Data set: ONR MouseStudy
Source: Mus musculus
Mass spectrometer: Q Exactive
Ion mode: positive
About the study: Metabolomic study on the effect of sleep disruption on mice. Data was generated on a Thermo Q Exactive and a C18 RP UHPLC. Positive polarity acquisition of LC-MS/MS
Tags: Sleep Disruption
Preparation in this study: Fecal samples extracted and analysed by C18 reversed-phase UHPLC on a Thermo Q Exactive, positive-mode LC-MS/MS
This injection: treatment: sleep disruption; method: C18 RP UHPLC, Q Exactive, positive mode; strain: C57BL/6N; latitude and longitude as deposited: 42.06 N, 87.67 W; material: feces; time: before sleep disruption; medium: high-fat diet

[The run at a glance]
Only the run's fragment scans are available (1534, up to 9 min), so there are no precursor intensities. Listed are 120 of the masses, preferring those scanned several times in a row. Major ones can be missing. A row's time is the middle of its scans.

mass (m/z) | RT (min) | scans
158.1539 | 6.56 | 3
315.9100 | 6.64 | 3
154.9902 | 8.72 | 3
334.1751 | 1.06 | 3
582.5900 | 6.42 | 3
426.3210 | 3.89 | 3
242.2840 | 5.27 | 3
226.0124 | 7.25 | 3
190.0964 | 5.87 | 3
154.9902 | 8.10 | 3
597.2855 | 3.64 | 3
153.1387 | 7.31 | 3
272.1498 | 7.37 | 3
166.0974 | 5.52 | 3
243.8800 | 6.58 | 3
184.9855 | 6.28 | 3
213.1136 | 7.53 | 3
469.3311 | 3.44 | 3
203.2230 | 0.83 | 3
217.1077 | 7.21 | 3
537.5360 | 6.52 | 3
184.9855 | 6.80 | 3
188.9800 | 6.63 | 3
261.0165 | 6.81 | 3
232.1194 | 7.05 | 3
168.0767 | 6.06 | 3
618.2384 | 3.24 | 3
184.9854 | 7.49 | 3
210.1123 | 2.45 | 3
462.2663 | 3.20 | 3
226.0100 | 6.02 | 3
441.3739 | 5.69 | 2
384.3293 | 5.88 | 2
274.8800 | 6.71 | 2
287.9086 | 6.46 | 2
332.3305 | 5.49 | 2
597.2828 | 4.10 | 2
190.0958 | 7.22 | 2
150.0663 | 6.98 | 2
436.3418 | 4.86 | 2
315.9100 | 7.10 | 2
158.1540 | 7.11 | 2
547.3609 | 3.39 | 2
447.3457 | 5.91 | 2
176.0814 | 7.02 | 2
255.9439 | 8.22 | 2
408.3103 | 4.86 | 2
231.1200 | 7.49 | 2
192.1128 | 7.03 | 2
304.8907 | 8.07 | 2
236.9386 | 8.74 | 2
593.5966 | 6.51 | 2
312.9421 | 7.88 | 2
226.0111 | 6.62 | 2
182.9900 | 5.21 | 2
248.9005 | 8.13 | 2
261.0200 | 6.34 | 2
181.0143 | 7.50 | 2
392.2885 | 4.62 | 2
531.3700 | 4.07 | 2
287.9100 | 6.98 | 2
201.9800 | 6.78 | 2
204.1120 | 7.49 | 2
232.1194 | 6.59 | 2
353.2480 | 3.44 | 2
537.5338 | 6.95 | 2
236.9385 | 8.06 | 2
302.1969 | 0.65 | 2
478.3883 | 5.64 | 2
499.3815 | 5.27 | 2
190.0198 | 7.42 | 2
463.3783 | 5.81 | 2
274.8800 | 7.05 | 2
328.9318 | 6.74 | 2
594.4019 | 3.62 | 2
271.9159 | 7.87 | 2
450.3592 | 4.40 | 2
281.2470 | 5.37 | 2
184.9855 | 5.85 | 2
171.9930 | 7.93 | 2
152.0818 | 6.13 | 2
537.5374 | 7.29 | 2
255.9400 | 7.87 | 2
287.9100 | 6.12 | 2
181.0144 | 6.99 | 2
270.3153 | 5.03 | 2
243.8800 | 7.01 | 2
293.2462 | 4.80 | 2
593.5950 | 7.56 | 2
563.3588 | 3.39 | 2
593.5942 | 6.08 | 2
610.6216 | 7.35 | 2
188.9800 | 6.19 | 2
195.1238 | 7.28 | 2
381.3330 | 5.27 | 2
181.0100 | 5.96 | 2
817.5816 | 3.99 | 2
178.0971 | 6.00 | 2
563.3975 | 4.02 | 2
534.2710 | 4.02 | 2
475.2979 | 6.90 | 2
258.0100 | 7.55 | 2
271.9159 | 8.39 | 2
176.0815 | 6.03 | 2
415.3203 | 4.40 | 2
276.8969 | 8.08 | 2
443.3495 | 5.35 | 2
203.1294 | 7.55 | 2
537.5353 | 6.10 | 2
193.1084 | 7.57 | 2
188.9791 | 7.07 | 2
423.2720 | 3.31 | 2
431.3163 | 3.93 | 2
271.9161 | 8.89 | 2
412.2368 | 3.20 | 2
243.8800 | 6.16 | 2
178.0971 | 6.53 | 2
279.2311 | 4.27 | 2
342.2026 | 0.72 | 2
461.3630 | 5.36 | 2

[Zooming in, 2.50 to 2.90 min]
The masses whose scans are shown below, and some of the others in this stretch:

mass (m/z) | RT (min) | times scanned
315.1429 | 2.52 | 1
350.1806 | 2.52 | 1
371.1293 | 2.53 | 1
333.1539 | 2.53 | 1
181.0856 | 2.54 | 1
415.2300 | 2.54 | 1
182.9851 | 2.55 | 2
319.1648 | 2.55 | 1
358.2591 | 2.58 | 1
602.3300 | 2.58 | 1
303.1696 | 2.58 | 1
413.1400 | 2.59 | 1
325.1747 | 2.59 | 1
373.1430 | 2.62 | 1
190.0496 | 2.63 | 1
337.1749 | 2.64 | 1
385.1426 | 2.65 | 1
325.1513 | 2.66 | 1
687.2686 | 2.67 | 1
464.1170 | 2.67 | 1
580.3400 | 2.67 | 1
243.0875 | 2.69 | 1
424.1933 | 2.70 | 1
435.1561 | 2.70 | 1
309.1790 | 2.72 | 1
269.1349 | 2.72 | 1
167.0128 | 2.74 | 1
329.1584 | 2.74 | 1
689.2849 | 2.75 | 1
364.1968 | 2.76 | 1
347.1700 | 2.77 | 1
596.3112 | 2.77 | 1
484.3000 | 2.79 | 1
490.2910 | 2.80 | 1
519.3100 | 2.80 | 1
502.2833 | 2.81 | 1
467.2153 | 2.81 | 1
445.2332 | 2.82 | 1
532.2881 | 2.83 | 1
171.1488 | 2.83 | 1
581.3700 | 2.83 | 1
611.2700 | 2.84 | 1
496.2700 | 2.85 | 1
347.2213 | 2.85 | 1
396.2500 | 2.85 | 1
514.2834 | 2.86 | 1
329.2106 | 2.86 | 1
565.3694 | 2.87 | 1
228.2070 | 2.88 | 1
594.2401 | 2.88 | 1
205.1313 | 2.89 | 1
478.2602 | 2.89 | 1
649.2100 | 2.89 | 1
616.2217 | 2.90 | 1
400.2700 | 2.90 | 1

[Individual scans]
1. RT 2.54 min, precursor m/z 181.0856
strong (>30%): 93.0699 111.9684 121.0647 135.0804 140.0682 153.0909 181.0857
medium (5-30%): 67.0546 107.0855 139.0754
The ion is C10H13O3+.
Annotated peaks: 181.0857 precursor | 153.0909 C9H13O2+ loss of CO | 139.0754 C8H11O2+ loss of C2H2O | 135.0804 C9H11O+ loss of CH2O2 | 121.0647 C8H9O+ loss of C2H4O2 | 107.0855 C8H11+ loss of C2H2O3 | 93.0699 C7H9+ loss of C3H4O3 | 67.0546 C5H7+

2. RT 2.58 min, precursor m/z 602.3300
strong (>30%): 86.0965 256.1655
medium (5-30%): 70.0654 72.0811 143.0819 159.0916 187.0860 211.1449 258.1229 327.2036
Likely formula C29H43N7O7 ([M+H]+, ion C29H44N7O7+).
Ranked candidates for C29H43N7O7 [M+H]+: CC(C)CC(NC(=O)C(C)NC(=O)C(C)N)C(=O)NC(C)C(=O)NC(Cc1c[nH]c2ccccc12)C(=O)NC(C)C(=O)O (in silico) 0.17 | none of these 0.83
Annotated peaks: 327.2036 C15H27N4O4+ | 258.1229 C14H16N3O2+ | 256.1655 C12H22N3O3+ | 211.1449 C11H19N2O2+ | 187.0860 C11H11N2O+ | 159.0916 C10H11N2+ | 143.0819 C6H11N2O2+ | 86.0965 C5H12N+ | 72.0811 C4H10N+ | 70.0654 C4H8N+

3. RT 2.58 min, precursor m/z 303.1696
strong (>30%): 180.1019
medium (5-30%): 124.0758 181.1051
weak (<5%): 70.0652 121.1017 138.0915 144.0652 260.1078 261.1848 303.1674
Tentative composition C17H23N2O3+.
Annotated peaks: 303.1674 precursor | 180.1019 C10H14NO2+ | 124.0758 C7H10NO+

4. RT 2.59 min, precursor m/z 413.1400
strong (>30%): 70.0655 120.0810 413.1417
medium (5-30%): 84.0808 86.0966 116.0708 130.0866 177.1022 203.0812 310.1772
Tentative formulas, best first: C14H25N2O12+, score 0.69. The first would be C14H24N2O12 as [M+H]+. If C14H25N2O12+: fragment formulas: 203.0812 C11H11N2O2+, 177.1022 C10H13N2O+, 130.0866 C6H12NO2+, 120.0810 C8H10N+, 116.0708 C5H10NO2+, 86.0966 C5H12N+, 84.0808 C5H10N+, 70.0655 C4H8N+.

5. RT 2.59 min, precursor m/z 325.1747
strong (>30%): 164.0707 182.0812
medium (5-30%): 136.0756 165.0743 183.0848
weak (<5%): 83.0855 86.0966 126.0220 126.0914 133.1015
Tentative composition C16H25N2O5+. This ion alone may not settle the call.
Annotated peaks: 182.0812 C9H12NO3+ | 164.0707 C9H10NO2+ | 136.0756 C8H10NO+ | 126.0914 C7H12NO+

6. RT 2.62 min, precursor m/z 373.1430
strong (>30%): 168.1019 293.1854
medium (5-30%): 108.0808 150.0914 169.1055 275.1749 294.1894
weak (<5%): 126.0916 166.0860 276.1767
Neutral losses: SO3 to 293.1854. By mass alone: 108.0808 C7H10N+. Tentative formulas, best first: C16H25N2O6S+, score 0.37.

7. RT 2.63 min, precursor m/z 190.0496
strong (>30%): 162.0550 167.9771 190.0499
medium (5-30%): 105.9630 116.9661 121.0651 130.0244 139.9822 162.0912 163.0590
Likely Kynurenic acid, O=C(O)c1cc(=O)c2ccccc2[nH]1 (C10H7NO3, [M+H]+). Class: Quinolines and derivatives. A better scan would help confirm this.
Ranked candidates for C10H7NO3 [M+H]+: Kynurenic acid, O=C(O)c1cc(=O)c2ccccc2[nH]1 0.78 | none of these 0.22
Annotated peaks: 190.0499 precursor | 162.0550 C9H8NO2+ loss of CO

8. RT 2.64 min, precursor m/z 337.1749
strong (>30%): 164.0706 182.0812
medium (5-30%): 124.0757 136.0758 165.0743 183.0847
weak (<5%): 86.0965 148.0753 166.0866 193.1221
Tentative composition C17H25N2O5+. This ion alone may not settle the call.
Annotated peaks: 182.0812 C9H12NO3+ | 164.0706 C9H10NO2+ | 136.0758 C8H10NO+ | 124.0757 C7H10NO+

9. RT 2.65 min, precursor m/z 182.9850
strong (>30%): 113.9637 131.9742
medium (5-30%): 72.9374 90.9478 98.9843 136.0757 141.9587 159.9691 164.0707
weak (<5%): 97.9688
Reads as inorganic or metal-containing ion.

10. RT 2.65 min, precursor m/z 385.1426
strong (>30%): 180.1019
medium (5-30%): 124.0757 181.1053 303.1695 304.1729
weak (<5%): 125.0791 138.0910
Tentative formulas, best first: C17H25N2O6S+, score 0.27.

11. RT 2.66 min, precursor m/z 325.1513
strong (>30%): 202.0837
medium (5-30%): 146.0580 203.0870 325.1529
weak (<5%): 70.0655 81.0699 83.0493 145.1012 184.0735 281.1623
Likely formula C17H22N2O3 ([M+Na]+, ion C17H22N2NaO3+).
Annotated peaks: 325.1529 precursor | 202.0837 C10H13NNaO2+ | 146.0580 C7H9NNaO+

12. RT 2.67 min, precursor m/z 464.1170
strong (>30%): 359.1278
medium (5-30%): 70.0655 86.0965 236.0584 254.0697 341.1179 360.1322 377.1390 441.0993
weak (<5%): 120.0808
By mass alone: 86.0965 C5H12N+, 70.0655 C4H8N+.

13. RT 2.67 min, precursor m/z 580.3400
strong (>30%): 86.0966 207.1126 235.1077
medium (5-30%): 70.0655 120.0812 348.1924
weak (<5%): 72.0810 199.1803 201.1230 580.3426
By mass alone: 120.0812 C8H10N+, 86.0966 C5H12N+, 70.0655 C4H8N+. Commonly read as 86.0966 (leucine or isoleucine immonium), though other structures fit. Tentative formulas, best first: C30H50N3O6S+, score 0.16.

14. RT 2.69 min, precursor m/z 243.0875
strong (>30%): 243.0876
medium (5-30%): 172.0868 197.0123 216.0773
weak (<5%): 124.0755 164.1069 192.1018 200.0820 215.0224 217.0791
Likely lumichrome, Cc1cc2nc3[nH]c(=O)[nH]c(=O)c3nc2cc1C (C12H10N4O2, [M+H]+). Class: Pteridines and derivatives.
Ranked candidates for C12H10N4O2 [M+H]+: lumichrome, Cc1cc2nc3[nH]c(=O)[nH]c(=O)c3nc2cc1C 0.89 | none of these 0.11
Annotated peaks: 243.0876 precursor | 216.0773 C11H10N3O2+ loss of HCN | 200.0820 C11H10N3O+ loss of HNCO | 172.0868 C10H10N3+ loss of C2HNO2

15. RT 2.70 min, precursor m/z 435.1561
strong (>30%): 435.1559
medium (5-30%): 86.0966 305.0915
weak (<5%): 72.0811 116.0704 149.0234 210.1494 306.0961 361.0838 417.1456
Likely formula C19H28N2O6S ([M+Na]+, ion C19H28N2NaO6S+). A better scan would help confirm this.
Ranked candidates for C19H28N2O6S [M+Na]+: CC(C)(CO)C(O)C(=O)NCCC(=O)NCCSC(=O)C(O)c1ccccc1 (in silico) 0.12 | CC(C)(CO)C(O)C(=O)NCCC(=O)NCCSC(=O)Cc1ccc(O)cc1 (in silico) 0.03 | none of these 0.85
Annotated peaks: 435.1559 precursor | 417.1456 C19H26N2NaO5S+ loss of H2O | 361.0838 C15H18N2NaO5S+ loss of C4H10O | 210.1494 C12H20NO2+ | 149.0234 C8H5O3+ | 116.0704 C5H10NO2+ | 86.0966 C5H12N+ | 72.0811 C4H10N+

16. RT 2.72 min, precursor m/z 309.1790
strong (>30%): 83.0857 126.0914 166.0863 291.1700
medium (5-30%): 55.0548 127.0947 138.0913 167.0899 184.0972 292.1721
Tentative composition C14H26N2NaO4+. The call may need more than this one scan.
Annotated peaks: 184.0972 C9H14NO3+ | 166.0863 C9H12NO2+ | 138.0913 C8H12NO+ | 126.0914 C7H12NO+ | 83.0857 C6H11+ | 55.0548 C4H7+

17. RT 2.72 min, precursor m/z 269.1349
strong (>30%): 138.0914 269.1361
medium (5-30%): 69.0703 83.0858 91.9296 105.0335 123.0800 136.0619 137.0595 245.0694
Tentative composition C12H22NaO5+. This ion alone may not settle the call.

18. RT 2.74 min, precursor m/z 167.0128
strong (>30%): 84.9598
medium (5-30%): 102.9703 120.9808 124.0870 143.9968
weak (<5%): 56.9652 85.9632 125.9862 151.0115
Reads as inorganic or metal-containing ion.

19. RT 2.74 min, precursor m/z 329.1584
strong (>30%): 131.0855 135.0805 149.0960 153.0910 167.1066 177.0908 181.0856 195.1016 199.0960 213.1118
Neutral losses: C6H10O5 to 167.1066, C6H12O6 to 149.0960. By mass alone: 131.0855 C10H11+.

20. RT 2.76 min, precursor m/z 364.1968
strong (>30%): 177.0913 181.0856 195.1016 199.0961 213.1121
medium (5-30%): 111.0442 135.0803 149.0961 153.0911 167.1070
Likely formula C16H26O8 ([M+NH4]+, ion C16H30NO8+).
Annotated peaks: 213.1121 C11H17O4+ | 199.0961 C10H15O4+ | 195.1016 C11H15O3+ | 181.0856 C10H13O3+ | 177.0913 C11H13O2+ | 167.1070 C10H15O2+ | 153.0911 C9H13O2+ | 149.0961 C10H13O+ | 135.0803 C9H11O+ | 111.0442 C6H7O2+

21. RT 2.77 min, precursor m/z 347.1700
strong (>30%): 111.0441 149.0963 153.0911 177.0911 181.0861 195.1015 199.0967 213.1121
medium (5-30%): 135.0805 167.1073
Appears at about the same time as scan 20, and the two masses fit one molecule, C16H26O8, as [M+NH4]+ there and [M+H]+ here. The ion is then C16H27O8+.
Annotated peaks: 213.1121 C11H17O4+ | 199.0967 C10H15O4+ | 195.1015 C11H15O3+ | 181.0861 C10H13O3+ | 177.0911 C11H13O2+ | 167.1073 C10H15O2+ | 153.0911 C9H13O2+ | 149.0963 C10H13O+ | 135.0805 C9H11O+ | 111.0441 C6H7O2+

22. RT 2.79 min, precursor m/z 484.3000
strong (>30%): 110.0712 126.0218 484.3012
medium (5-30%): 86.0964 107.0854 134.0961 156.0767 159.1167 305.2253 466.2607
Likely formula C24H41N3O7 ([M+H]+, ion C24H42N3O7+). Class: Carboxylic acids and derivatives. A better scan would help confirm this.
Annotated peaks: 484.3012 precursor | 305.2253 C23H29+ | 159.1167 C12H15+ | 156.0767 C6H10N3O2+ | 134.0961 C9H12N+ | 110.0712 C5H8N3+ | 107.0854 C8H11+ | 86.0964 C5H12N+

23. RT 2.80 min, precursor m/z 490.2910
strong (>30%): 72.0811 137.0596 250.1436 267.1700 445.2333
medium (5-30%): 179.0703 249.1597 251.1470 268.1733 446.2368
Tentative composition C26H40N3O6+.
Annotated peaks: 445.2333 C24H33N2O6+ loss of C2H7N | 267.1700 C14H23N2O3+ | 250.1436 C14H20NO3+ | 249.1597 C14H21N2O2+ | 179.0703 C10H11O3+ | 137.0596 C8H9O2+ | 72.0811 C4H10N+

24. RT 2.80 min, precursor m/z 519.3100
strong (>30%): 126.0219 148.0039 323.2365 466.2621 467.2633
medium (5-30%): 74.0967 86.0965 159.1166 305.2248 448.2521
Likely formula C25H43NO7S ([M+NH4]+, ion C25H47N2O7S+). Class: Steroids and steroid derivatives.
Ranked candidates for C25H43NO7S [M+NH4]+: CC(CC(=O)NCCS(=O)(=O)O)C1CCC2C3C(O)C(O)C4CC(O)CCC4(C)C3CCC12C (in silico) 0.16 | CC(CC(=O)NCCS(=O)(=O)O)C1CCC2C3C(O)CC4CC(O)CCC4(C)C3CC(O)C12C 0.13 | none of these 0.71
Annotated peaks: 466.2621 C25H40NO5S+ loss of 2 H2O + NH3 | 448.2521 C25H38NO4S+ | 159.1166 C12H15+ | 126.0219 C2H8NO3S+ | 86.0965 C5H12N+ | 74.0967 C4H12N+

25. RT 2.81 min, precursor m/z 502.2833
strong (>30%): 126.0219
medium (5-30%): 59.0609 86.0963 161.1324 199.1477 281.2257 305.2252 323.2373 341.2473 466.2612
Comes out with scan 24, and the two masses fit one molecule, C25H43NO7S, as [M+NH4]+ there and [M+H]+ here. That would make the ion C25H44NO7S+.
Ranked candidates for C25H43NO7S [M+H]+: CC(CC(=O)NCCS(=O)(=O)O)C1CCC2C3C(O)C(O)C4CC(O)CCC4(C)C3CCC12C (in silico) 0.13 | CC(CC(=O)NCCS(=O)(=O)O)C1CCC2C3C(O)CC4CC(O)CCC4(C)C3CC(O)C12C 0.06 | CC12CCC(O)CC1CC(O)C1C2CCC2(C)C(C(CO)CC(=O)NCCS(=O)(=O)O)CCC12 (in silico) 0.03 | none of these 0.78
Annotated peaks: 466.2612 C25H40NO5S+ loss of 2 H2O | 341.2473 C23H33O2+ | 323.2373 C23H31O+ | 305.2252 C23H29+ | 199.1477 C15H19+ | 161.1324 C12H17+ | 126.0219 C2H8NO3S+ | 86.0963 C5H12N+

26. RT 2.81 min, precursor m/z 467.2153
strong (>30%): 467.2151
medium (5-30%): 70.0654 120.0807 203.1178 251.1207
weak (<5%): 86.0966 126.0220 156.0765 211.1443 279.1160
Likely formula C24H32N2O6 ([M+Na]+, ion C24H32N2NaO6+). This ion alone may not settle the call.
Annotated peaks: 467.2151 precursor | 279.1160 C22H15+ | 211.1443 C11H19N2O2+ | 203.1178 C12H15N2O+ | 120.0807 C8H10N+ | 86.0966 C5H12N+ | 70.0654 C4H8N+

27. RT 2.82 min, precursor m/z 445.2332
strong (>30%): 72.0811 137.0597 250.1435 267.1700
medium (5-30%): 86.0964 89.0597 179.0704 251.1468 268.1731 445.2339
Comes out with scan 26, and together they fit one molecule, C24H32N2O6, as [M+Na]+ there and [M+H]+ here. [M+H]+ of C24H32N2O6; best candidate, uncertain: JBIR-94, COc1cc(CCC(=O)NCCCCNC(=O)CCc2ccc(O)c(OC)c2)ccc1O. Class: Phenols.
Ranked candidates for C24H32N2O6 [M+H]+: JBIR-94, COc1cc(CCC(=O)NCCCCNC(=O)CCc2ccc(O)c(OC)c2)ccc1O 0.70 | none of these 0.30
Annotated peaks: 445.2339 precursor | 267.1700 C14H23N2O3+ | 250.1435 C14H20NO3+ | 179.0704 C10H11O3+ | 137.0597 C8H9O2+ | 86.0964 C5H12N+ | 72.0811 C4H10N+

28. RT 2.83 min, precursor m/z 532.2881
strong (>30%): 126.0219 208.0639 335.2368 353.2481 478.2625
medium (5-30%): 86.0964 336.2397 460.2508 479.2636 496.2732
By mass alone: 86.0964 C5H12N+. Commonly read as 86.0964 (leucine or isoleucine immonium), though other structures fit.

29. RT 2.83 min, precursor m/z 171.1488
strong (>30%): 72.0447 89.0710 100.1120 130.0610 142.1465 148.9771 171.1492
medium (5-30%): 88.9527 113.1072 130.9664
Likely formula C9H18N2O ([M+H]+, ion C9H19N2O+).
Ranked candidates for C9H18N2O [M+H]+: 3-Cyclohexyl-1,1-dimethylurea, CN(C)C(=O)NC1CCCCC1 0.32 | 1-Cyclohexyl-3-ethylurea, CCNC(=O)NC1CCCCC1 0.04 | none of these 0.64
Annotated peaks: 171.1492 precursor | 113.1072 C6H13N2+ loss of C3H6O | 100.1120 C6H14N+ loss of C3H5NO | 89.0710 C3H9N2O+ loss of C6H10 | 72.0447 C3H6NO+ loss of C6H13N

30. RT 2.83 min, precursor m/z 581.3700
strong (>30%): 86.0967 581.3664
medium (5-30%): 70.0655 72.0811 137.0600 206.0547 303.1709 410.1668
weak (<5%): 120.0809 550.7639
By mass alone: 120.0809 C8H10N+, 86.0967 C5H12N+, 72.0811 C4H10N+, 70.0655 C4H8N+. Commonly read as 86.0967 (leucine or isoleucine immonium), 70.0655 (proline immonium), though other structures fit.

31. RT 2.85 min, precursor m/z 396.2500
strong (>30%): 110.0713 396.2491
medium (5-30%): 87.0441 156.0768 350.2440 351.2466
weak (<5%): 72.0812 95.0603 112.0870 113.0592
Likely formula C20H33N3O5 ([M+H]+, ion C20H34N3O5+). Class: Carboxylic acids and derivatives.
Ranked candidates for C20H33N3O5 [M+H]+: O=C(O)CCCCCCCCCCCCC(=O)NC(Cc1cnc[nH]1)C(=O)O (in silico) 0.20 | none of these 0.80
Annotated peaks: 396.2491 precursor | 350.2440 C19H32N3O3+ loss of CH2O2 | 156.0768 C6H10N3O2+ | 113.0592 C6H9O2+ | 112.0870 C5H10N3+ | 110.0713 C5H8N3+ | 95.0603 C5H7N2+ | 87.0441 C4H7O2+ | 72.0812 C4H10N+

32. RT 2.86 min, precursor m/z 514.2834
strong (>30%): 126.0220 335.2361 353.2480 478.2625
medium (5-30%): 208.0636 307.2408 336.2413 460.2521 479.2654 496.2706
[M+H]+ of C26H43NO7S; best candidate, uncertain: 7-oxo-taurodeoxycholate, CC(CCC(=O)NCCS(=O)(=O)O)C1CCC2C3C(=O)CC4CC(O)CCC4(C)C3CC(O)C12C. Class: Steroids and steroid derivatives.
Ranked candidates for C26H43NO7S [M+H]+: 7-oxo-taurodeoxycholate, CC(CCC(=O)NCCS(=O)(=O)O)C1CCC2C3C(=O)CC4CC(O)CCC4(C)C3CC(O)C12C 0.65 | none of these 0.35
Annotated peaks: 496.2706 C26H42NO6S+ loss of H2O | 478.2625 C26H40NO5S+ loss of 2 H2O | 460.2521 C26H38NO4S+ loss of 3 H2O | 353.2480 C24H33O2+ | 335.2361 C24H31O+ | 307.2408 C23H31+ | 208.0636 C7H14NO4S+ | 126.0220 C2H8NO3S+

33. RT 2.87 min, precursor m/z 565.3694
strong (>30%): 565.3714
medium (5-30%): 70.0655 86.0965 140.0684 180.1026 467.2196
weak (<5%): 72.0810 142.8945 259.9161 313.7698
Tentative composition C28H49N6O6+. This ion alone may not settle the call.
Annotated peaks: 565.3714 precursor | 180.1026 C10H14NO2+ | 140.0684 C5H8N4O+• | 86.0965 C5H12N+ | 72.0810 C4H10N+ | 70.0655 C4H8N+

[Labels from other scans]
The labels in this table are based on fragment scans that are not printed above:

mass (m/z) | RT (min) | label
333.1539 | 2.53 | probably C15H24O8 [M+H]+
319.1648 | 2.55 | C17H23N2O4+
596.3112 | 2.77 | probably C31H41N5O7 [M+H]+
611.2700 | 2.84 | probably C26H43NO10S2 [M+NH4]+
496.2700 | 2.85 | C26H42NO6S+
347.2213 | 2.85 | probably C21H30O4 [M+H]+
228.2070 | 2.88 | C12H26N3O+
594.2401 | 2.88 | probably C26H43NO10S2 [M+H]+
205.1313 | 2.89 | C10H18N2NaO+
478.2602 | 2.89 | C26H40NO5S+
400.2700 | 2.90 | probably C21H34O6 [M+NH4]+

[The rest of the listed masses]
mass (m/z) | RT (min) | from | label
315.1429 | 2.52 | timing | probably [M+H-H2O]+ of the molecule that gives 333.1539 (C15H24O8)
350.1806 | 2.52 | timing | probably [M+NH4]+ of the molecule that gives 333.1539 (C15H24O8)
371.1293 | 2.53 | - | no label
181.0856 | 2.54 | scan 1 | C10H13O3+
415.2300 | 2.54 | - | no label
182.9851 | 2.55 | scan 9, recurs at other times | probably an inorganic or metal-containing ion (perhaps background, or a peak's tail)
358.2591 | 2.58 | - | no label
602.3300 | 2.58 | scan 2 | probably C29H43N7O7 [M+H]+
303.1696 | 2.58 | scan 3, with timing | probably [M+H]+ of the molecule that gives 325.1513 (C17H22N2O3)
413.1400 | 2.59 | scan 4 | no label
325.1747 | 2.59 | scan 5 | tentatively C16H25N2O5+
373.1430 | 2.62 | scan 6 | no label
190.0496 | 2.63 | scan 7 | likely Kynurenic acid, C10H7NO3 [M+H]+
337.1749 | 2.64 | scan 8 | tentatively C17H25N2O5+
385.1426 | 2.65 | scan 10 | no label
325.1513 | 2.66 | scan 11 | probably C17H22N2O3 [M+Na]+
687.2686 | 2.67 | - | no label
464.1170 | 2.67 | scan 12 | no label
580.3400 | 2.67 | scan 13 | no label
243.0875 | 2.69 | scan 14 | likely lumichrome, C12H10N4O2 [M+H]+
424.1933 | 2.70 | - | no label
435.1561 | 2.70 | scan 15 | probably C19H28N2O6S [M+Na]+
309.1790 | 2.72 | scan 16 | tentatively C14H26N2NaO4+
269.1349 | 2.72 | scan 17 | tentatively C12H22NaO5+
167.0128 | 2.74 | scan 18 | probably an inorganic or metal-containing ion
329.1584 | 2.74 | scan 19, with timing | probably [M+H-H2O]+ of the molecule that gives 364.1968 (C16H26O8)
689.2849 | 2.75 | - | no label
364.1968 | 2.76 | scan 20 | probably C16H26O8 [M+NH4]+
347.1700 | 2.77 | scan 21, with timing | probably [M+H]+ of the molecule that gives 364.1968 (C16H26O8)
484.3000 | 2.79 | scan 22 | probably C24H41N3O7 [M+H]+
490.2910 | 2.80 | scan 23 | tentatively C26H40N3O6+
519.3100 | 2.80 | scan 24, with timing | probably [M+NH4]+ of the molecule that gives 502.2833 (C25H43NO7S)
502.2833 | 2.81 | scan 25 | probably C25H43NO7S [M+H]+
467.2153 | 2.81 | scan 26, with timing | probably [M+Na]+ of the molecule that gives 445.2332 (tentatively JBIR-94)
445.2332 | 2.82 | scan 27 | tentatively JBIR-94, C24H32N2O6 [M+H]+
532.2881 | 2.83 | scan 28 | no label
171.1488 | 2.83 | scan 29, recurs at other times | probably C9H18N2O [M+H]+ (perhaps background, or a peak's tail)
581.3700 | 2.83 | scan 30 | no label
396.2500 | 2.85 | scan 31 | probably C20H33N3O5 [M+H]+
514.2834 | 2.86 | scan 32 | tentatively 7-oxo-taurodeoxycholate, C26H43NO7S [M+H]+
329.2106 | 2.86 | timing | probably [M+H-H2O]+ of the molecule that gives 347.2213 (C21H30O4)
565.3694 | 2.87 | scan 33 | tentatively C28H49N6O6+
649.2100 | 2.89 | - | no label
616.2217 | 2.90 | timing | probably [M+Na]+ of the molecule that gives 594.2401 (C26H43NO10S2)

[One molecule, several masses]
- At 2.53 min, 3 masses probably come from one molecule, C15H24O8: 333.1539 [M+H]+, 350.1806 [M+NH4]+ and 315.1429 [M+H-H2O]+.
- At 2.66 min, 2 masses probably come from one molecule, C17H22N2O3: 325.1513 [M+Na]+ and 303.1696 [M+H]+.
- At 2.76 min, 3 masses probably come from one molecule, C16H26O8: 364.1968 [M+NH4]+, 347.1700 [M+H]+ and 329.1584 [M+H-H2O]+.
- At 2.81 min, 2 masses probably come from one molecule, C25H43NO7S: 502.2833 [M+H]+ and 519.3100 [M+NH4]+.
- At 2.82 min, 2 masses probably come from one molecule, tentatively JBIR-94 (C24H32N2O6): 445.2332 [M+H]+ and 467.2153 [M+Na]+.
- At 2.85 min, 2 masses probably come from one molecule, C21H30O4: 347.2213 [M+H]+ and 329.2106 [M+H-H2O]+.
- At 2.88 min, 2 masses probably come from one molecule, C26H43NO10S2: 594.2401 [M+H]+ and 616.2217 [M+Na]+.